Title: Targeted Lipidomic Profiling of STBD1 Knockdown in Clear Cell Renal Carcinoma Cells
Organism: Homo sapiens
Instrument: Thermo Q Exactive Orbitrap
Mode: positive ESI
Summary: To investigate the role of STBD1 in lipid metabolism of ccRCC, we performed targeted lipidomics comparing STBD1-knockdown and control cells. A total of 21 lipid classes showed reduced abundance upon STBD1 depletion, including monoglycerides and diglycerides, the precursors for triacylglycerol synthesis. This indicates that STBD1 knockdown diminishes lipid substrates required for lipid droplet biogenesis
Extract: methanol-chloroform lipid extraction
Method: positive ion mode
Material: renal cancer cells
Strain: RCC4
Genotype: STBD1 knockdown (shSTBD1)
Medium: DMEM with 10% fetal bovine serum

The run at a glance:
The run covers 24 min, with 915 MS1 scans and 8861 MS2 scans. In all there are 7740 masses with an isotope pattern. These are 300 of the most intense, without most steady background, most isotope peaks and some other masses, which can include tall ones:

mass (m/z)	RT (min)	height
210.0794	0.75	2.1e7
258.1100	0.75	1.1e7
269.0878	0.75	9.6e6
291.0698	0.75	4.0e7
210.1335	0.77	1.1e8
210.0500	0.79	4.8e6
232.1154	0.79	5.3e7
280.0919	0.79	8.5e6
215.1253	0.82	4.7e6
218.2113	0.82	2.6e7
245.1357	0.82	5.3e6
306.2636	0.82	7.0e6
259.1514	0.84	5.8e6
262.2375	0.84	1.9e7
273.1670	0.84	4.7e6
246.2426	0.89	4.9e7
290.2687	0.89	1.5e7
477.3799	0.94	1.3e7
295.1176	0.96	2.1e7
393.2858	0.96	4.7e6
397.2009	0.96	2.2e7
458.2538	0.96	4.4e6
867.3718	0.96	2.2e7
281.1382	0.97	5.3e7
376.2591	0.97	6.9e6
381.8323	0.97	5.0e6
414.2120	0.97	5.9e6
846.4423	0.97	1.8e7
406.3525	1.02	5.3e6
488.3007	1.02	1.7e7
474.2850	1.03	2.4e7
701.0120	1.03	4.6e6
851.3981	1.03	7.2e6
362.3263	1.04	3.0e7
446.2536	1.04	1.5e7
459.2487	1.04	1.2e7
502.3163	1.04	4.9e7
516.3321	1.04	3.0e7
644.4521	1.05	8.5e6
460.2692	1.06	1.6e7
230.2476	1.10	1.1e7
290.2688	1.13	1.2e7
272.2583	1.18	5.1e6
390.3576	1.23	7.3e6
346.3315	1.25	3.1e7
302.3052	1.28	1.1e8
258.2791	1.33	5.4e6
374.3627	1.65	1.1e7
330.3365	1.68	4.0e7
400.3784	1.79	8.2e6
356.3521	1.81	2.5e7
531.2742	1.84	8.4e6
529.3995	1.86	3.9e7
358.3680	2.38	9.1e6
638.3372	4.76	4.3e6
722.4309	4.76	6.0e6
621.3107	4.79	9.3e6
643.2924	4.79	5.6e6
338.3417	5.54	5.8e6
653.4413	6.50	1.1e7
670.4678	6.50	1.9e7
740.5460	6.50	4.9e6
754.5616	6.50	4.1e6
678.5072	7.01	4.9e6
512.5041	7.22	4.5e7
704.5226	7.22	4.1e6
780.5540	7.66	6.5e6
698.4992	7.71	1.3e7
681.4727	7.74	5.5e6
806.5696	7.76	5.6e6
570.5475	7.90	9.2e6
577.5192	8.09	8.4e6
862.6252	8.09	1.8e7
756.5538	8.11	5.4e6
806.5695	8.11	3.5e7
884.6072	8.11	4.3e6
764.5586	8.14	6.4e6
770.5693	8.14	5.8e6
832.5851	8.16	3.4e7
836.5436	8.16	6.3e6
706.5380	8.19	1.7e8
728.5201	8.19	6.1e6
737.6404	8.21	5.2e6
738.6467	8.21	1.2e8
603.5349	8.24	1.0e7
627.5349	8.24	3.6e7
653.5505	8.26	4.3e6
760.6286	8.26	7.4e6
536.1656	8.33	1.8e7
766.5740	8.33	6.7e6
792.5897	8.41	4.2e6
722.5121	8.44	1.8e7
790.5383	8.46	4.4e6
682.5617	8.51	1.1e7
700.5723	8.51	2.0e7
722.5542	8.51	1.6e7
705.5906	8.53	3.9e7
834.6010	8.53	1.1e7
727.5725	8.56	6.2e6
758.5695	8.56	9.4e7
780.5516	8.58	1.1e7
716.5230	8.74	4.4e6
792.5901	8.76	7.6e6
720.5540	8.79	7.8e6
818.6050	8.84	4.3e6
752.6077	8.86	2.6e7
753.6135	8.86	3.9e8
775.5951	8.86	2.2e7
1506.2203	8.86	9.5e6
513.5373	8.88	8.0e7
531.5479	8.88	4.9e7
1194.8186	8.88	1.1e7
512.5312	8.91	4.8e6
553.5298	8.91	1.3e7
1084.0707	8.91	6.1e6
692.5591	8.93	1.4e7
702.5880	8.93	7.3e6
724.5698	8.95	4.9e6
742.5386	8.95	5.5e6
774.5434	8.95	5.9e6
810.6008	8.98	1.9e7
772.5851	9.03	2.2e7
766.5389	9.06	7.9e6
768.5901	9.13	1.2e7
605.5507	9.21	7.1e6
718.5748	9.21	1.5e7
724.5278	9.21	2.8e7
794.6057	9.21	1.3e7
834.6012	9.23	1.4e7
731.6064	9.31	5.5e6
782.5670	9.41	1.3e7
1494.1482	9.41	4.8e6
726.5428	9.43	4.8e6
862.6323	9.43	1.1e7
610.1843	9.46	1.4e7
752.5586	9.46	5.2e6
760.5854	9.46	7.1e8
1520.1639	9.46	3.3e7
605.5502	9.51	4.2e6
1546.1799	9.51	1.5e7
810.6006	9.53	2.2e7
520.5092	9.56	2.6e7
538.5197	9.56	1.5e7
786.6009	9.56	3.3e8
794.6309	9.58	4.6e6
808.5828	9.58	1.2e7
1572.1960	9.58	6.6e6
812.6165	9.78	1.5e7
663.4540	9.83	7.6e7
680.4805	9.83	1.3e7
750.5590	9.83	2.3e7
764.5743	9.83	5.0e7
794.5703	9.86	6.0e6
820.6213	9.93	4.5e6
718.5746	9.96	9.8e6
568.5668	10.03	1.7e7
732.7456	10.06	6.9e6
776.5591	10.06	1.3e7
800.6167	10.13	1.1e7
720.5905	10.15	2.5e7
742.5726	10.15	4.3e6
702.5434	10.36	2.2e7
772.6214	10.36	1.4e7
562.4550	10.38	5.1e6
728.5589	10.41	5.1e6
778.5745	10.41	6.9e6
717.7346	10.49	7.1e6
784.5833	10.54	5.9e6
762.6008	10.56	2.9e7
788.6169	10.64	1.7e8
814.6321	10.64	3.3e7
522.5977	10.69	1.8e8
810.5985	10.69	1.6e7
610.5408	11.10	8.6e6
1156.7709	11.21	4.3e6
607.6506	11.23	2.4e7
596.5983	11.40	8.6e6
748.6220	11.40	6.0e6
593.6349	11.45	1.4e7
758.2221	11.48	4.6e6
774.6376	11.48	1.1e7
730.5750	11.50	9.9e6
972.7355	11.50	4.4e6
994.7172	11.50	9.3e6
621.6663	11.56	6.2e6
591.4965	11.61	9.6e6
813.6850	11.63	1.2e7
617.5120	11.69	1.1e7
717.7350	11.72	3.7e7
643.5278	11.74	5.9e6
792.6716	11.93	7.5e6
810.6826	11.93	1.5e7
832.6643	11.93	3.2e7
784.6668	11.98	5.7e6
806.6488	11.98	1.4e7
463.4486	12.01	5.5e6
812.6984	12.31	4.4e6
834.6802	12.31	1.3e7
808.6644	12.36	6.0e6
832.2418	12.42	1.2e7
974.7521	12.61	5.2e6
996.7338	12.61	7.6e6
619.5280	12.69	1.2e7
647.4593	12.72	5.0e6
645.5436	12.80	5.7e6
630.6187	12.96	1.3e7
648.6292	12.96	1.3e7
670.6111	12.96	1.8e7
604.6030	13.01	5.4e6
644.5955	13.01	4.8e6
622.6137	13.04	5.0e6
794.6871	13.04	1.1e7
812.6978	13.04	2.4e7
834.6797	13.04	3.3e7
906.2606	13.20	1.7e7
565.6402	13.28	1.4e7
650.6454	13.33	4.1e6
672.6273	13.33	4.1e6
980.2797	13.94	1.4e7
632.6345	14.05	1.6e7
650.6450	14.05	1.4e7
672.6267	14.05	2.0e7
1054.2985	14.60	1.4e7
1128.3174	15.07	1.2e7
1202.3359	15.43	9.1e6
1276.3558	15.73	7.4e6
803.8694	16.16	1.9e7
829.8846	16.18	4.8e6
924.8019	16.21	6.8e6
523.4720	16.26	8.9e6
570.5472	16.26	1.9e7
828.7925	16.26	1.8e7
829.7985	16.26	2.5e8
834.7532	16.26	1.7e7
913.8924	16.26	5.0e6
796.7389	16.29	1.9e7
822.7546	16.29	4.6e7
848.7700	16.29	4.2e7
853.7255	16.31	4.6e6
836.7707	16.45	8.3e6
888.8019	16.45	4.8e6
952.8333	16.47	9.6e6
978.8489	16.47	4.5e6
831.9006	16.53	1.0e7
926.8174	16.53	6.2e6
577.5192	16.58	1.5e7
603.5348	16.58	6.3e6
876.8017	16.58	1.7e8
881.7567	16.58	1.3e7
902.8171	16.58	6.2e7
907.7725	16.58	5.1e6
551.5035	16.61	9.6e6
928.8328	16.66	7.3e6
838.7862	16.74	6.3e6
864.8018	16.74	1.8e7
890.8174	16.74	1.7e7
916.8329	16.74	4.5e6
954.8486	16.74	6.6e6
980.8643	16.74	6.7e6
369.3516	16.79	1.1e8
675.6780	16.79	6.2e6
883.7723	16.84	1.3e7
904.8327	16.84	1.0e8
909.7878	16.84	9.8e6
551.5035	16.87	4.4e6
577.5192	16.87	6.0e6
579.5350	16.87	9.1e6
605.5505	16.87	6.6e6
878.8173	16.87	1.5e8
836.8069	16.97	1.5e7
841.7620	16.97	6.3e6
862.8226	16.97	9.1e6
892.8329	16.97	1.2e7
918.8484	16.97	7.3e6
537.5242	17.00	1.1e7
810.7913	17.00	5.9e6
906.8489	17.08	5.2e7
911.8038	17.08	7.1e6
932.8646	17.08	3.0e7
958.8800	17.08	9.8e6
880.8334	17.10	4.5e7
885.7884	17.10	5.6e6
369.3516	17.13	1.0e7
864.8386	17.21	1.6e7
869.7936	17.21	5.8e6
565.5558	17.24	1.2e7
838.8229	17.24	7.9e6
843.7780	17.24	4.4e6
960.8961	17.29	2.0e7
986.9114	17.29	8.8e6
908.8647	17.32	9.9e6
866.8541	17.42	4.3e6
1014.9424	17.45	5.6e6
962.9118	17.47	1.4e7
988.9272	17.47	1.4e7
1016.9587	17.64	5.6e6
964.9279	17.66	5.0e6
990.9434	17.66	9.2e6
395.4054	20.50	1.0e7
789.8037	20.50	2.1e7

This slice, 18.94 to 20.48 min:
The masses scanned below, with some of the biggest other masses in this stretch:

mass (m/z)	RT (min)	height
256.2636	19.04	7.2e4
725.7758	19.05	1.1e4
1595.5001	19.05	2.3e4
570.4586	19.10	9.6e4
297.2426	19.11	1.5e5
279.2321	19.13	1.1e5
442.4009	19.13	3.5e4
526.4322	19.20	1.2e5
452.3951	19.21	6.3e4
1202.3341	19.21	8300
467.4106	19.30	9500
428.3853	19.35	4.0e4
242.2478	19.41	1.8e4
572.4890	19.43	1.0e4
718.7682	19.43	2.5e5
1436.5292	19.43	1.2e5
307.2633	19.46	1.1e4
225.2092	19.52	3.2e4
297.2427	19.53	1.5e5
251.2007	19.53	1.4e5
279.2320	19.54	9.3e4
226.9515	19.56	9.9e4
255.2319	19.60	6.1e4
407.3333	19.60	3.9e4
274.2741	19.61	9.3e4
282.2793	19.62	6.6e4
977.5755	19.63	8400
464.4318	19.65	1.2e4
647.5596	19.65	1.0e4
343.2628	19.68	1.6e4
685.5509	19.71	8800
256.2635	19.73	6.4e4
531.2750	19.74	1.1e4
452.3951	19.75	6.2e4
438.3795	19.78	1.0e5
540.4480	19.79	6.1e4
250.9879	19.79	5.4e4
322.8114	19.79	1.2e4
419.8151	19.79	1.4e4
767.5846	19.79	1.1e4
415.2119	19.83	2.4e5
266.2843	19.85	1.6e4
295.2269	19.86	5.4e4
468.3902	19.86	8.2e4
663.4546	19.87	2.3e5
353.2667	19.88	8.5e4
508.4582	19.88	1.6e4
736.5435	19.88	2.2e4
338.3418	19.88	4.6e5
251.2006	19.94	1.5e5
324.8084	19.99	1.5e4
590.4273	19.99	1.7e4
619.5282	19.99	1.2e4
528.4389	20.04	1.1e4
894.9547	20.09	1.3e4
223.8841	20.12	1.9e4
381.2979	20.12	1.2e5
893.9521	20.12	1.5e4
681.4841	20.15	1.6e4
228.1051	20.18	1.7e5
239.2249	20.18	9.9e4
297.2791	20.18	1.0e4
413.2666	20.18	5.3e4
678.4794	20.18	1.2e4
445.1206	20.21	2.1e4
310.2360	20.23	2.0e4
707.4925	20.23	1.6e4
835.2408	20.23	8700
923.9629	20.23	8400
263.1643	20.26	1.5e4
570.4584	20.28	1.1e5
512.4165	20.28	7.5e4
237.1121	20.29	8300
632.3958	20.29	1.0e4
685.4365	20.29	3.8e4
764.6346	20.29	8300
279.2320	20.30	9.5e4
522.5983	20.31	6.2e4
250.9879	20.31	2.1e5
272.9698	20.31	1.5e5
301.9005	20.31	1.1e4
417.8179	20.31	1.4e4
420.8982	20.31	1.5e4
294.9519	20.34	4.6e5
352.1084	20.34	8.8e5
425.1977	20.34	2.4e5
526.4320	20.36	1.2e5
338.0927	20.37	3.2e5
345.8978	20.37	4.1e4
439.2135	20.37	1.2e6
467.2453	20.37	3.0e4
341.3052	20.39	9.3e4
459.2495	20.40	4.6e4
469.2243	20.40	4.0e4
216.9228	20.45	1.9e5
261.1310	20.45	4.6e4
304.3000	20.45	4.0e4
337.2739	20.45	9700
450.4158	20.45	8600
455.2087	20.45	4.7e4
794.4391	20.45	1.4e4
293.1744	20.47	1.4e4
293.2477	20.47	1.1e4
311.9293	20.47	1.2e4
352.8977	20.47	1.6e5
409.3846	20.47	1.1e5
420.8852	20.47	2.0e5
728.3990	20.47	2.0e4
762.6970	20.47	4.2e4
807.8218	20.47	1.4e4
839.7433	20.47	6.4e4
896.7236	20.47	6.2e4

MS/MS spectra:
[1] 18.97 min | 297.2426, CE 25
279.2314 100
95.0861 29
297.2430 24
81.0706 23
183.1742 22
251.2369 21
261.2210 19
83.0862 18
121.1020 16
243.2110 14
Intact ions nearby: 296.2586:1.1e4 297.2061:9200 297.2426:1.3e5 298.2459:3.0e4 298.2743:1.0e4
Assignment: Composition C18H33O3+; not identified further.

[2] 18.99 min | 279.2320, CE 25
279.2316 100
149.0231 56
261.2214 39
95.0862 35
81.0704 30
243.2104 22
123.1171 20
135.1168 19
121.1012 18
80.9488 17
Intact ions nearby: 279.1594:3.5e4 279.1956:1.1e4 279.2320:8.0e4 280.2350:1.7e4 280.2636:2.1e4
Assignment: Composition C18H31O2+; not identified further. (p = 1.00).
Peak formulas, by exact mass: 81.0704 = C6H9+ | 95.0862 = C7H11+ | 121.1012 = C9H13+ | 123.1171 = C9H15+ | 135.1168 = C10H15+ | 279.2316 = C18H31O2+ precursor

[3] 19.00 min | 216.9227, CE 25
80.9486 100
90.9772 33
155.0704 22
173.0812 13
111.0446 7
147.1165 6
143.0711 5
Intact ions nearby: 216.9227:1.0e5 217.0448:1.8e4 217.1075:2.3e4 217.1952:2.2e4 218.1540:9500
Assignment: Reads as salt cluster ion (C2H2O4ClNa4+). (p = 0.97)

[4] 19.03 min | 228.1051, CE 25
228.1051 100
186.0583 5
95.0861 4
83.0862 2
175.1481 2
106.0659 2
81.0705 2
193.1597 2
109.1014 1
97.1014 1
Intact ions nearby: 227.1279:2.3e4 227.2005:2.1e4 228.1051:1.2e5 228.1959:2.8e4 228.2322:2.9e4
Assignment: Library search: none. Formula: undetermined. Neutral losses: C3H6 to 186.0583. Low-mass fragments fit 109.1014 C8H13+, 106.0659 C7H8N+, 97.1014 C7H13+, 95.0861 C7H11+, 83.0862 C6H11+, 81.0705 C6H9+.

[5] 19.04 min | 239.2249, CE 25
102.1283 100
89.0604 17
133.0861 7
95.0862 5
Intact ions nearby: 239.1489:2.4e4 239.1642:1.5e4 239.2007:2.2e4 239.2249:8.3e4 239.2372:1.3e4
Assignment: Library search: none. Formula: undetermined. Low-mass fragments fit 102.1283 C6H16N+.

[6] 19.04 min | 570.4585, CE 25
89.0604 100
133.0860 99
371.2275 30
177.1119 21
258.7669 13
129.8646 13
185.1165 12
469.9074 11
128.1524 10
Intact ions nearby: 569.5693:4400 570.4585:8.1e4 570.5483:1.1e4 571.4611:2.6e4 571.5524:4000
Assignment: Tentative composition C29H64NO9+. This spectrum alone may not be enough to confirm it. (p = 0.67).
Peak formulas, by exact mass: 89.0604 = C4H9O2+ | 133.0860 = C6H13O3+

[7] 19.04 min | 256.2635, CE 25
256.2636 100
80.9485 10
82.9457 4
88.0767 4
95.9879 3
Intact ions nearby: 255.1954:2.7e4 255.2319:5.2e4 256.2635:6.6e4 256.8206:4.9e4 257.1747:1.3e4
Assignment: Tentative composition C16H34NO+.

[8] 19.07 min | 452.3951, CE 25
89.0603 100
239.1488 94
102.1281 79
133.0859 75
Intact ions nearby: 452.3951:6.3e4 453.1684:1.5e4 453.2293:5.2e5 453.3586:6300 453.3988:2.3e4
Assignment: Tentative composition C24H54NO6+. (p = 0.85)

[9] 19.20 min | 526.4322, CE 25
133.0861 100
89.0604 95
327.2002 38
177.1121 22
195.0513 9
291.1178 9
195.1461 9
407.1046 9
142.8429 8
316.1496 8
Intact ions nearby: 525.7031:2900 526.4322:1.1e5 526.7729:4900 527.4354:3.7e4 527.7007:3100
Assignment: Tentative composition C27H60NO8+. This spectrum alone may not be enough to confirm it. (p = 0.78).
Peak formulas, by exact mass: 195.0513 = C6H11O7+
Chance of each structure for C27H56O8 [M+NH4]+: CCCCCCCCCCCCCOCCOCCOCCOCCOCCOCCOCCO, p=0.13 | CC(C)CCCCCCCCCCOCCOCCOCCOCCOCCOCCOCCO, p=0.10 | none of these, p=0.77

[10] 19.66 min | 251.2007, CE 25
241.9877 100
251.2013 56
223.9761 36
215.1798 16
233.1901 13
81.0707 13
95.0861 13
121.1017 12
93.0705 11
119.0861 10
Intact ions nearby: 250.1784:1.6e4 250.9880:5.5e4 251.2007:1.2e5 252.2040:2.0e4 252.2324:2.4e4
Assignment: Composition C16H27O2+; not identified further.

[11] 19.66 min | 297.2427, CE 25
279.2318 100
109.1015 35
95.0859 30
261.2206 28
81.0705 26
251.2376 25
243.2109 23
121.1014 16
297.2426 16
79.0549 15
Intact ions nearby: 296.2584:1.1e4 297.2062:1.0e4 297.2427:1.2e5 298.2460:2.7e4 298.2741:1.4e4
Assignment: Composition C18H33O3+; not identified further. (p = 1.00).
Peak formulas, by exact mass: 79.0549 = C6H7+ | 81.0705 = C6H9+ | 95.0859 = C7H11+ | 109.1015 = C8H13+ | 121.1014 = C9H13+ | 251.2376 = C17H31O+ (loss of CH2O2) | 297.2426 = C18H33O3+ precursor

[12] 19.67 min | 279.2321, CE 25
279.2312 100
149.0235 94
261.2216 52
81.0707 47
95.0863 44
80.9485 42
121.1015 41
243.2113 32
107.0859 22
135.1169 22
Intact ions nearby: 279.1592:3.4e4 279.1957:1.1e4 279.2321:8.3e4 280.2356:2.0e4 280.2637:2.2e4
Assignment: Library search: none. Formula: undetermined. Neutral losses: H2O to 261.2216, 2 H2O to 243.2113. Low-mass fragments fit 121.1015 C9H13+, 107.0859 C8H11+, 95.0863 C7H11+, 81.0707 C6H9+.

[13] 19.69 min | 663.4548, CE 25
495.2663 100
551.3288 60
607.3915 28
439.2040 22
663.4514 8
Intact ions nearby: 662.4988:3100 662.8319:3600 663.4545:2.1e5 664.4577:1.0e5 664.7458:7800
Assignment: [M+H]+ of C42H63O4P, probably Tris(2,4-di-tert-butylphenyl)phosphate, CC(C)(C)c1ccc(OP(=O)(Oc2ccc(C(C)(C)C)cc2C(C)(C)C)Oc2ccc(C(C)(C)C)cc2C(C)(C)C)c(C(C)(C)C)c1.

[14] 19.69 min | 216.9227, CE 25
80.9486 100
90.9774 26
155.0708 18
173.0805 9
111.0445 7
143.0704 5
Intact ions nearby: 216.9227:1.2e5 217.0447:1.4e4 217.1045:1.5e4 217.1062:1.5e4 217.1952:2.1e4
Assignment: Reads as salt cluster ion (C2H2O4ClNa4+). (p = 0.97)

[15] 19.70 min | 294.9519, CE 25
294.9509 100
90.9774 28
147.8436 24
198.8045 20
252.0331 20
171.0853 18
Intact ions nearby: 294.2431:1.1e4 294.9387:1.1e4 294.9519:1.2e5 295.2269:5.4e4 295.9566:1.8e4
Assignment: Likely inorganic or metal-containing ion. (p = 0.65)

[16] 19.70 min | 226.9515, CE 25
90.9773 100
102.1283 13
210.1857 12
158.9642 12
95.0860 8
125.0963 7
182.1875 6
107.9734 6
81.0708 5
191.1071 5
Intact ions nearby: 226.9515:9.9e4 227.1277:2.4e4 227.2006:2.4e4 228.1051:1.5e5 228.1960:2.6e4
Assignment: Likely salt cluster ion. (p = 0.97)

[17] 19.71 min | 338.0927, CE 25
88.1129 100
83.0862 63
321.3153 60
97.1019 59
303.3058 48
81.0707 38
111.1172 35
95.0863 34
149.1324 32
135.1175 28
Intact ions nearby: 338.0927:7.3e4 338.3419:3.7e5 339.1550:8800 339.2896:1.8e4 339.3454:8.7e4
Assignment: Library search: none. Formula: undetermined. Low-mass fragments fit 135.1175 C10H15+, 111.1172 C8H15+, 97.1019 C7H13+, 95.0863 C7H11+, 88.1129 C5H14N+, 83.0862 C6H11+, 81.0707 C6H9+. The spectrum may be mixed.

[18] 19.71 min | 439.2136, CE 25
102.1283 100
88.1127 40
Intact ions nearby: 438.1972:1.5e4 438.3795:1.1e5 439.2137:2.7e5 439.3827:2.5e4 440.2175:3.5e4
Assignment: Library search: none. Formula: undetermined. Low-mass fragments fit 102.1283 C6H16N+, 88.1127 C5H14N+.

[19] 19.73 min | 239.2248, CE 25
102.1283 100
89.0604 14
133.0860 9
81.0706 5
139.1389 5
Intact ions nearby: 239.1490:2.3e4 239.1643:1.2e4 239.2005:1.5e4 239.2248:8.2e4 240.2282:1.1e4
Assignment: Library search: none. Formula: undetermined. Low-mass fragments fit 102.1283 C6H16N+.

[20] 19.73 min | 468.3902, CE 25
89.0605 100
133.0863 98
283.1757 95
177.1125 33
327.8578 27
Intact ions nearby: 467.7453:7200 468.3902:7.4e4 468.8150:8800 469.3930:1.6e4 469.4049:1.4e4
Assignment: Ion C24H54NO7+, likely [M+NH4]+ of C24H50O7; structure open. (p = 0.77). Class: Organooxygen compounds.
Peak formulas, by exact mass: 283.1757 = C12H27O7+
Chance of each structure for C24H50O7 [M+NH4]+: Hexaethylene glycol monododecyl ether, CCCCCCCCCCCCOCCOCCOCCOCCOCCOCCO, p=0.14 | CCCCCCCCCCC(C)OCCOCCOCCOCCOCCOCCO (in silico), p=0.10 | CC(C)CC(C)CC(CC(C)C)OCCOCCOCCOCCOCCOCCO, p=0.05 | none of these, p=0.71

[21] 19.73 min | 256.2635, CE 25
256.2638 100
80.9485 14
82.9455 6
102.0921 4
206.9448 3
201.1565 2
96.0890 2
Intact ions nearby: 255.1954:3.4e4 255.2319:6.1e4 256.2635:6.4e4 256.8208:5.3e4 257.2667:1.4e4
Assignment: Composition C16H34NO+; not identified further. Another ion of the same compound would help confirm this.

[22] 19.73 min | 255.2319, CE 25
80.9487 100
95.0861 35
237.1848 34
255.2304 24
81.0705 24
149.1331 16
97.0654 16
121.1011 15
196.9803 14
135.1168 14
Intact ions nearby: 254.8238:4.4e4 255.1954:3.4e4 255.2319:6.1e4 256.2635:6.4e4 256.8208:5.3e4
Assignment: Composition C16H31O2+; not identified further. Some main peaks are unassigned, so the spectrum may be mixed. The spectrum may be mixed.

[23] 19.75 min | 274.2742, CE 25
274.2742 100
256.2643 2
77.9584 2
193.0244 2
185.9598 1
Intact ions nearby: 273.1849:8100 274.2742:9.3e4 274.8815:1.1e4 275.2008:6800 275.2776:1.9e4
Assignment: Tentative composition C16H36NO2+.

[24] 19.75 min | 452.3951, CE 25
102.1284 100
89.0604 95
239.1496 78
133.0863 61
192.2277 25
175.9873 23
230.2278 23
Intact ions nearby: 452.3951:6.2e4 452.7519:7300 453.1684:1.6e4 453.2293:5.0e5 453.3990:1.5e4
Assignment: Tentative composition C24H54NO6+. (p = 0.85).
Peak formulas, by exact mass: 239.1496 = C10H23O6+

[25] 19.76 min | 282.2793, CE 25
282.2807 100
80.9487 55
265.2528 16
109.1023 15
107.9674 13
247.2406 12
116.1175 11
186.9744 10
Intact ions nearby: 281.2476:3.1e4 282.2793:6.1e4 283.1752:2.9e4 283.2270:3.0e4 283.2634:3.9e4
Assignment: Tentative composition C18H36NO+.

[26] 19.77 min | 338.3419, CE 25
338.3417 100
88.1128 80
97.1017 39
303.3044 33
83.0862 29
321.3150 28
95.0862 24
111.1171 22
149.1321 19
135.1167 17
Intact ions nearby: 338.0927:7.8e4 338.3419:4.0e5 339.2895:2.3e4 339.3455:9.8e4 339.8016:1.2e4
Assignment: Ion C22H44NO+, likely [M+H]+ of C22H43NO; structure open. (p = 0.95). Class: Fatty Acyls.
Peak formulas, by exact mass: 83.0862 = C6H11+ | 88.1128 = C5H14N+ | 95.0862 = C7H11+ | 97.1017 = C7H13+ | 111.1171 = C8H15+ | 135.1167 = C10H15+ | 338.3417 = C22H44NO+ precursor

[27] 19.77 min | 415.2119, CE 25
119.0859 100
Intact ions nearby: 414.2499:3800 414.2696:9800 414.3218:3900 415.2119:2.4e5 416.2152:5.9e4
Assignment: Tentative composition C24H31O6+. (p = 0.83).
Peak formulas, by exact mass: 119.0859 = C9H11+
Chance of each structure: Schizandrin, COc1cc2c(c(OC)c1OC)-c1c(cc(OC)c(OC)c1OC)CC(C)(O)C(C)C2 as [M+H-H2O]+, p=0.47 | Dimethyldibenzylidene sorbitol, Cc1ccc(C2OC3COC(c4ccc(C)c(C)c4)OC3C(C(O)CO)O2)cc1C as [M+H]+, p=0.06 | none of these, p=0.47

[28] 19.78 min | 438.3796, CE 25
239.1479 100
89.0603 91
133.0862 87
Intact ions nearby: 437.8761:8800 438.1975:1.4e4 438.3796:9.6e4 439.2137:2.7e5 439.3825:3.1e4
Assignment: Composition C23H52NO6+; not identified further. (p = 0.97) Class: Organooxygen compounds.

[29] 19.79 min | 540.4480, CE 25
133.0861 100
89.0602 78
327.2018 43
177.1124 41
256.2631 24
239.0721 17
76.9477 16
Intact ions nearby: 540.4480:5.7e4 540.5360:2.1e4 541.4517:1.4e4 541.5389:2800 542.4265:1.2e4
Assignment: Tentatively CCCCCCCCCCCCCCOCCOCCOCCOCCOCCOCCOCCO or a related isomer (C28H58O8, [M+NH4]+). (p = 0.59)

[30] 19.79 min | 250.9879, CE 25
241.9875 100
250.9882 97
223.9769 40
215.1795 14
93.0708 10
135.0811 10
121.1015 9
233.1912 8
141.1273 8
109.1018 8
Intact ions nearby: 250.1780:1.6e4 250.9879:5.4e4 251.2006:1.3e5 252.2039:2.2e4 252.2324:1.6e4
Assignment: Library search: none. Formula: undetermined. Neutral losses: HCN to 223.9769. The spectrum may be mixed.

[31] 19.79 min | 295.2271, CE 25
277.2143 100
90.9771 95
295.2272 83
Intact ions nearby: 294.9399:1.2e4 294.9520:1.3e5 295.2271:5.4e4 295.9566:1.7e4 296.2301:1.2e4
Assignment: Composition C18H31O3+; not identified further. This scan alone may not settle the call. The spectrum may be mixed.

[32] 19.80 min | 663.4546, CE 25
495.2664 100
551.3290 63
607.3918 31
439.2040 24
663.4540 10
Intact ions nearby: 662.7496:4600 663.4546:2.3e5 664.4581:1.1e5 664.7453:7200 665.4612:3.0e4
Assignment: [M+H]+ of C42H63O4P, probably Tris(2,4-di-tert-butylphenyl)phosphate, CC(C)(C)c1ccc(OP(=O)(Oc2ccc(C(C)(C)C)cc2C(C)(C)C)Oc2ccc(C(C)(C)C)cc2C(C)(C)C)c(C(C)(C)C)c1.

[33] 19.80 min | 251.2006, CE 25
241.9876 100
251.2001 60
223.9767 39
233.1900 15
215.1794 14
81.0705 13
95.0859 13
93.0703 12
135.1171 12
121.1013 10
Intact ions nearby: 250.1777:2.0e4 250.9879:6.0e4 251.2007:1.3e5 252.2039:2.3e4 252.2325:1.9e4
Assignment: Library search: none. Formula: undetermined. Neutral losses: H2O to 233.1900, 2 H2O to 215.1794. Low-mass fragments fit 135.1171 C10H15+, 95.0859 C7H11+, 93.0703 C7H9+, 81.0705 C6H9+.

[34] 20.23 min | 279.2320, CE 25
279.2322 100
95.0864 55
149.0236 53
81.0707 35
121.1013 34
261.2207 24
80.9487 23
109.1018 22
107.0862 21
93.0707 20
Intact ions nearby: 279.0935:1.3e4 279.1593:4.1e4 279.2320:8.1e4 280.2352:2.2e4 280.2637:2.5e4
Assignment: Composition C18H31O2+; not identified further. (p = 1.00).
Peak formulas, by exact mass: 81.0707 = C6H9+ | 93.0707 = C7H9+ | 95.0864 = C7H11+ | 107.0862 = C8H11+ | 109.1018 = C8H13+ | 121.1013 = C9H13+ | 279.2322 = C18H31O2+ precursor

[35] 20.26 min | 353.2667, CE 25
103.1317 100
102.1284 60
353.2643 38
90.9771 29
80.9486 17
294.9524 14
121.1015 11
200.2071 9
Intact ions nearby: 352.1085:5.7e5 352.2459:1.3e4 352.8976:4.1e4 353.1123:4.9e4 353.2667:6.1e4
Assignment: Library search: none. Formula: undetermined. Low-mass fragments fit 121.1015 C9H13+, 102.1284 C6H16N+. The spectrum may be mixed.

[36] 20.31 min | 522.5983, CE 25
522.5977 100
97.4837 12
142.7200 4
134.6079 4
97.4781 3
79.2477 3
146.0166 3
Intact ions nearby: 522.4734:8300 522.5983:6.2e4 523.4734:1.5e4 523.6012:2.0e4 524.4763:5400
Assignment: Tentative composition C36H76N+. This scan alone may not settle the call.

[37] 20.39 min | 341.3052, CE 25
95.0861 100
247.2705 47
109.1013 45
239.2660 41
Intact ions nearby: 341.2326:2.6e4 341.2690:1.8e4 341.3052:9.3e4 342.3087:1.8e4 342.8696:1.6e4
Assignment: Composition C21H41O3+; not identified further. (p = 1.00).
Peak formulas, by exact mass: 95.0861 = C7H11+ | 109.1013 = C8H13+

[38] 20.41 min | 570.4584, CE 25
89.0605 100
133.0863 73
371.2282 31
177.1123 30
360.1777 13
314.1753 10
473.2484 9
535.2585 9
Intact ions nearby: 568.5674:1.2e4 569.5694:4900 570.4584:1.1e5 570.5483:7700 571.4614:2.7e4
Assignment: Ion C29H64NO9+, likely [M+NH4]+ of C29H60O9; structure open. (p = 0.94). Class: Organooxygen compounds.
Peak formulas, by exact mass: 89.0605 = C4H9O2+ | 133.0863 = C6H13O3+ | 177.1123 = C8H17O4+
Chance of each structure for C29H60O9 [M+NH4]+: CCCCCCCCCCCC(C)OCCOCCOCCOCCOCCOCCOCCOCCO, p=0.26 | CCCCCCCCCCCCCOCCOCCOCCOCCOCCOCCOCCOCCO, p=0.14 | CCCCCCCCCCC(CC)OCCOCCOCCOCCOCCOCCOCCOCCO (in silico), p=0.04 | CCCCCCC(CCCCCC)OCCOCCOCCOCCOCCOCCOCCOCCO (in silico), p=0.03 | none of these, p=0.53

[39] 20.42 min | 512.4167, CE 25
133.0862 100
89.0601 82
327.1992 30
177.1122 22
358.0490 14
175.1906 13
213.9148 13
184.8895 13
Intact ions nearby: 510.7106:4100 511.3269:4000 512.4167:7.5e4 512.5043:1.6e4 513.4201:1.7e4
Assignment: Ion C26H58NO8+, likely [M+NH4]+ of C26H54O8; structure open. (p = 0.94). Class: Organooxygen compounds.
Peak formulas, by exact mass: 89.0601 = C4H9O2+ | 133.0862 = C6H13O3+ | 177.1122 = C8H17O4+

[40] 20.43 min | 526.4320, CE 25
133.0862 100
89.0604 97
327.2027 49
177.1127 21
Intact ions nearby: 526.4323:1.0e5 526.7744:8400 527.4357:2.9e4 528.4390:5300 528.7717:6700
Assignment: Ion C27H60NO8+, likely [M+NH4]+ of C27H56O8; structure open. (p = 0.99). Class: Organooxygen compounds.
Peak formulas, by exact mass: 327.2027 = C14H31O8+
Chance of each structure for C27H56O8 [M+NH4]+: CCCCCCCCCCCCCOCCOCCOCCOCCOCCOCCOCCO, p=0.19 | CCCCCCCCCCCC(C)OCCOCCOCCOCCOCCOCCOCCO (in silico), p=0.10 | none of these, p=0.71

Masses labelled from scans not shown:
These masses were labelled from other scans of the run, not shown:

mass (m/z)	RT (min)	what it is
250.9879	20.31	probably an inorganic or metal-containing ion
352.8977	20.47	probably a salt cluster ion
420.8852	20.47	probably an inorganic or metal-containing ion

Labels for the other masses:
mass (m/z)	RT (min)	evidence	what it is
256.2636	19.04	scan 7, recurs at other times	tentatively C16H34NO+ (perhaps background, or a peak's tail)
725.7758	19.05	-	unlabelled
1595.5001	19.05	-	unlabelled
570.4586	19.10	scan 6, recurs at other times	tentatively C29H64NO9+ (perhaps background, or a peak's tail)
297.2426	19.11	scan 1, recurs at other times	probably C18H33O3+ (perhaps background, or a peak's tail)
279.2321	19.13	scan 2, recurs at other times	C18H31O2+ (perhaps background, or a peak's tail)
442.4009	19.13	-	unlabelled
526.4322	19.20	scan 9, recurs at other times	tentatively C27H60NO8+ (perhaps background, or a peak's tail)
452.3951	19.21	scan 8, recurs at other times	tentatively C24H54NO6+ (perhaps background, or a peak's tail)
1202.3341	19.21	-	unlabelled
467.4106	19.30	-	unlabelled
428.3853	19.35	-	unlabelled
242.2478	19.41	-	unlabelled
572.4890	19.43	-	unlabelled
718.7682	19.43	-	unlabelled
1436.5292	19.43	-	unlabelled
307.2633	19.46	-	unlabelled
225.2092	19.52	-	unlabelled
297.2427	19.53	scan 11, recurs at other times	C18H33O3+ (perhaps background, or a peak's tail)
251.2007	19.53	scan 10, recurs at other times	probably C16H27O2+ (perhaps background, or a peak's tail)
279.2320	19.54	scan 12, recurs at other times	unlabelled (perhaps background, or a peak's tail)
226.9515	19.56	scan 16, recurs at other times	probably a salt cluster ion (perhaps background, or a peak's tail)
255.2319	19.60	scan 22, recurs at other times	probably C16H31O2+ (the spectrum may be mixed) (perhaps background, or a peak's tail)
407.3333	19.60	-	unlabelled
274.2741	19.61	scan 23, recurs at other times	tentatively C16H36NO2+ (perhaps background, or a peak's tail)
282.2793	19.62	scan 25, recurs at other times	tentatively C18H36NO+ (perhaps background, or a peak's tail)
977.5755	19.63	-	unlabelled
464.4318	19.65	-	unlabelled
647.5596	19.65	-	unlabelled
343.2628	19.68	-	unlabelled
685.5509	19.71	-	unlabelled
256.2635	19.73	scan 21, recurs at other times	probably C16H34NO+ (perhaps background, or a peak's tail)
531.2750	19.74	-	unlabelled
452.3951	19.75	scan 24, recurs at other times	tentatively C24H54NO6+ (perhaps background, or a peak's tail)
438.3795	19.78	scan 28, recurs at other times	C23H52NO6+ (perhaps background, or a peak's tail)
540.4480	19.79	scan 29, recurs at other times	tentatively CCCCCCCCCCCCCCOCCOCCOCCOCCOCCOCCOCCO or an isomer, C28H58O8 [M+NH4]+, usually a lab contaminant (perhaps background, or a peak's tail)
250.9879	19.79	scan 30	unlabelled
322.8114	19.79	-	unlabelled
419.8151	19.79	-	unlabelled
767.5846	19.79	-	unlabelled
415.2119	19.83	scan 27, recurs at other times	tentatively C24H31O6+ (perhaps background, or a peak's tail)
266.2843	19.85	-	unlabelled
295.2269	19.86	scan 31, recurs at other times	probably C18H31O3+ (the spectrum may be mixed) (perhaps background, or a peak's tail)
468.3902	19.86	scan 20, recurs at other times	probably C24H50O7 [M+NH4]+ (perhaps background, or a peak's tail)
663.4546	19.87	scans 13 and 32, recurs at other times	likely Tris(2,4-di-tert-butylphenyl)phosphate, C42H63O4P [M+H]+, usually a lab contaminant (perhaps background, or a peak's tail)
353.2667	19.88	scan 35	unlabelled
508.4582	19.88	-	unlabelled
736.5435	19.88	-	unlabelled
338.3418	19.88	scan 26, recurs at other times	probably C22H43NO [M+H]+ (perhaps background, or a peak's tail)
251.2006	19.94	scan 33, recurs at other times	unlabelled (perhaps background, or a peak's tail)
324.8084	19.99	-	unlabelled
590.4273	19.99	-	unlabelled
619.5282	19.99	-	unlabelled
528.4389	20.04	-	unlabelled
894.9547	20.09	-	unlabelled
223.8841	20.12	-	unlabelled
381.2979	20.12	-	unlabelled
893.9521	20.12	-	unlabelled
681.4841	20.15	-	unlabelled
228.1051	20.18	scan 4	unlabelled
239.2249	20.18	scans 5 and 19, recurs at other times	unlabelled (perhaps background, or a peak's tail)
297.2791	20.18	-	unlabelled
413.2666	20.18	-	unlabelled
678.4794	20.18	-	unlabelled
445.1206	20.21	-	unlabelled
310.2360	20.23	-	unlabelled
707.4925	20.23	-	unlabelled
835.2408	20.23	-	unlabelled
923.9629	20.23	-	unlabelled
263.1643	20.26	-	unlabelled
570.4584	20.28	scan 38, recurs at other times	probably C29H60O9 [M+NH4]+ (perhaps background, or a peak's tail)
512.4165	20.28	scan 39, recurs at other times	probably C26H54O8 [M+NH4]+ (perhaps background, or a peak's tail)
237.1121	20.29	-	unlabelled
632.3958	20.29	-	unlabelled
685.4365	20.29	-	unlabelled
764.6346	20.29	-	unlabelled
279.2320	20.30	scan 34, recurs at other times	C18H31O2+ (perhaps background, or a peak's tail)
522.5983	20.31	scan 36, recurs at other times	tentatively C36H76N+ (perhaps background, or a peak's tail)
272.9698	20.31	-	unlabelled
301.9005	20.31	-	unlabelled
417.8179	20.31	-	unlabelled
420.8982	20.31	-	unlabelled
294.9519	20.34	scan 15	probably an inorganic or metal-containing ion
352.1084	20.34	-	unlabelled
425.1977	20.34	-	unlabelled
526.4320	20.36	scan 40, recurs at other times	probably C27H56O8 [M+NH4]+ (perhaps background, or a peak's tail)
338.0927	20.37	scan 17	unlabelled
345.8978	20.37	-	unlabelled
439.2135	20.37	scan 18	unlabelled
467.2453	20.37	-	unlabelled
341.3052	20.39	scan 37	C21H41O3+
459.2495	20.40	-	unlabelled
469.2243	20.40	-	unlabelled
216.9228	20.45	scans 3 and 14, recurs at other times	probably a salt cluster ion (perhaps background, or a peak's tail)
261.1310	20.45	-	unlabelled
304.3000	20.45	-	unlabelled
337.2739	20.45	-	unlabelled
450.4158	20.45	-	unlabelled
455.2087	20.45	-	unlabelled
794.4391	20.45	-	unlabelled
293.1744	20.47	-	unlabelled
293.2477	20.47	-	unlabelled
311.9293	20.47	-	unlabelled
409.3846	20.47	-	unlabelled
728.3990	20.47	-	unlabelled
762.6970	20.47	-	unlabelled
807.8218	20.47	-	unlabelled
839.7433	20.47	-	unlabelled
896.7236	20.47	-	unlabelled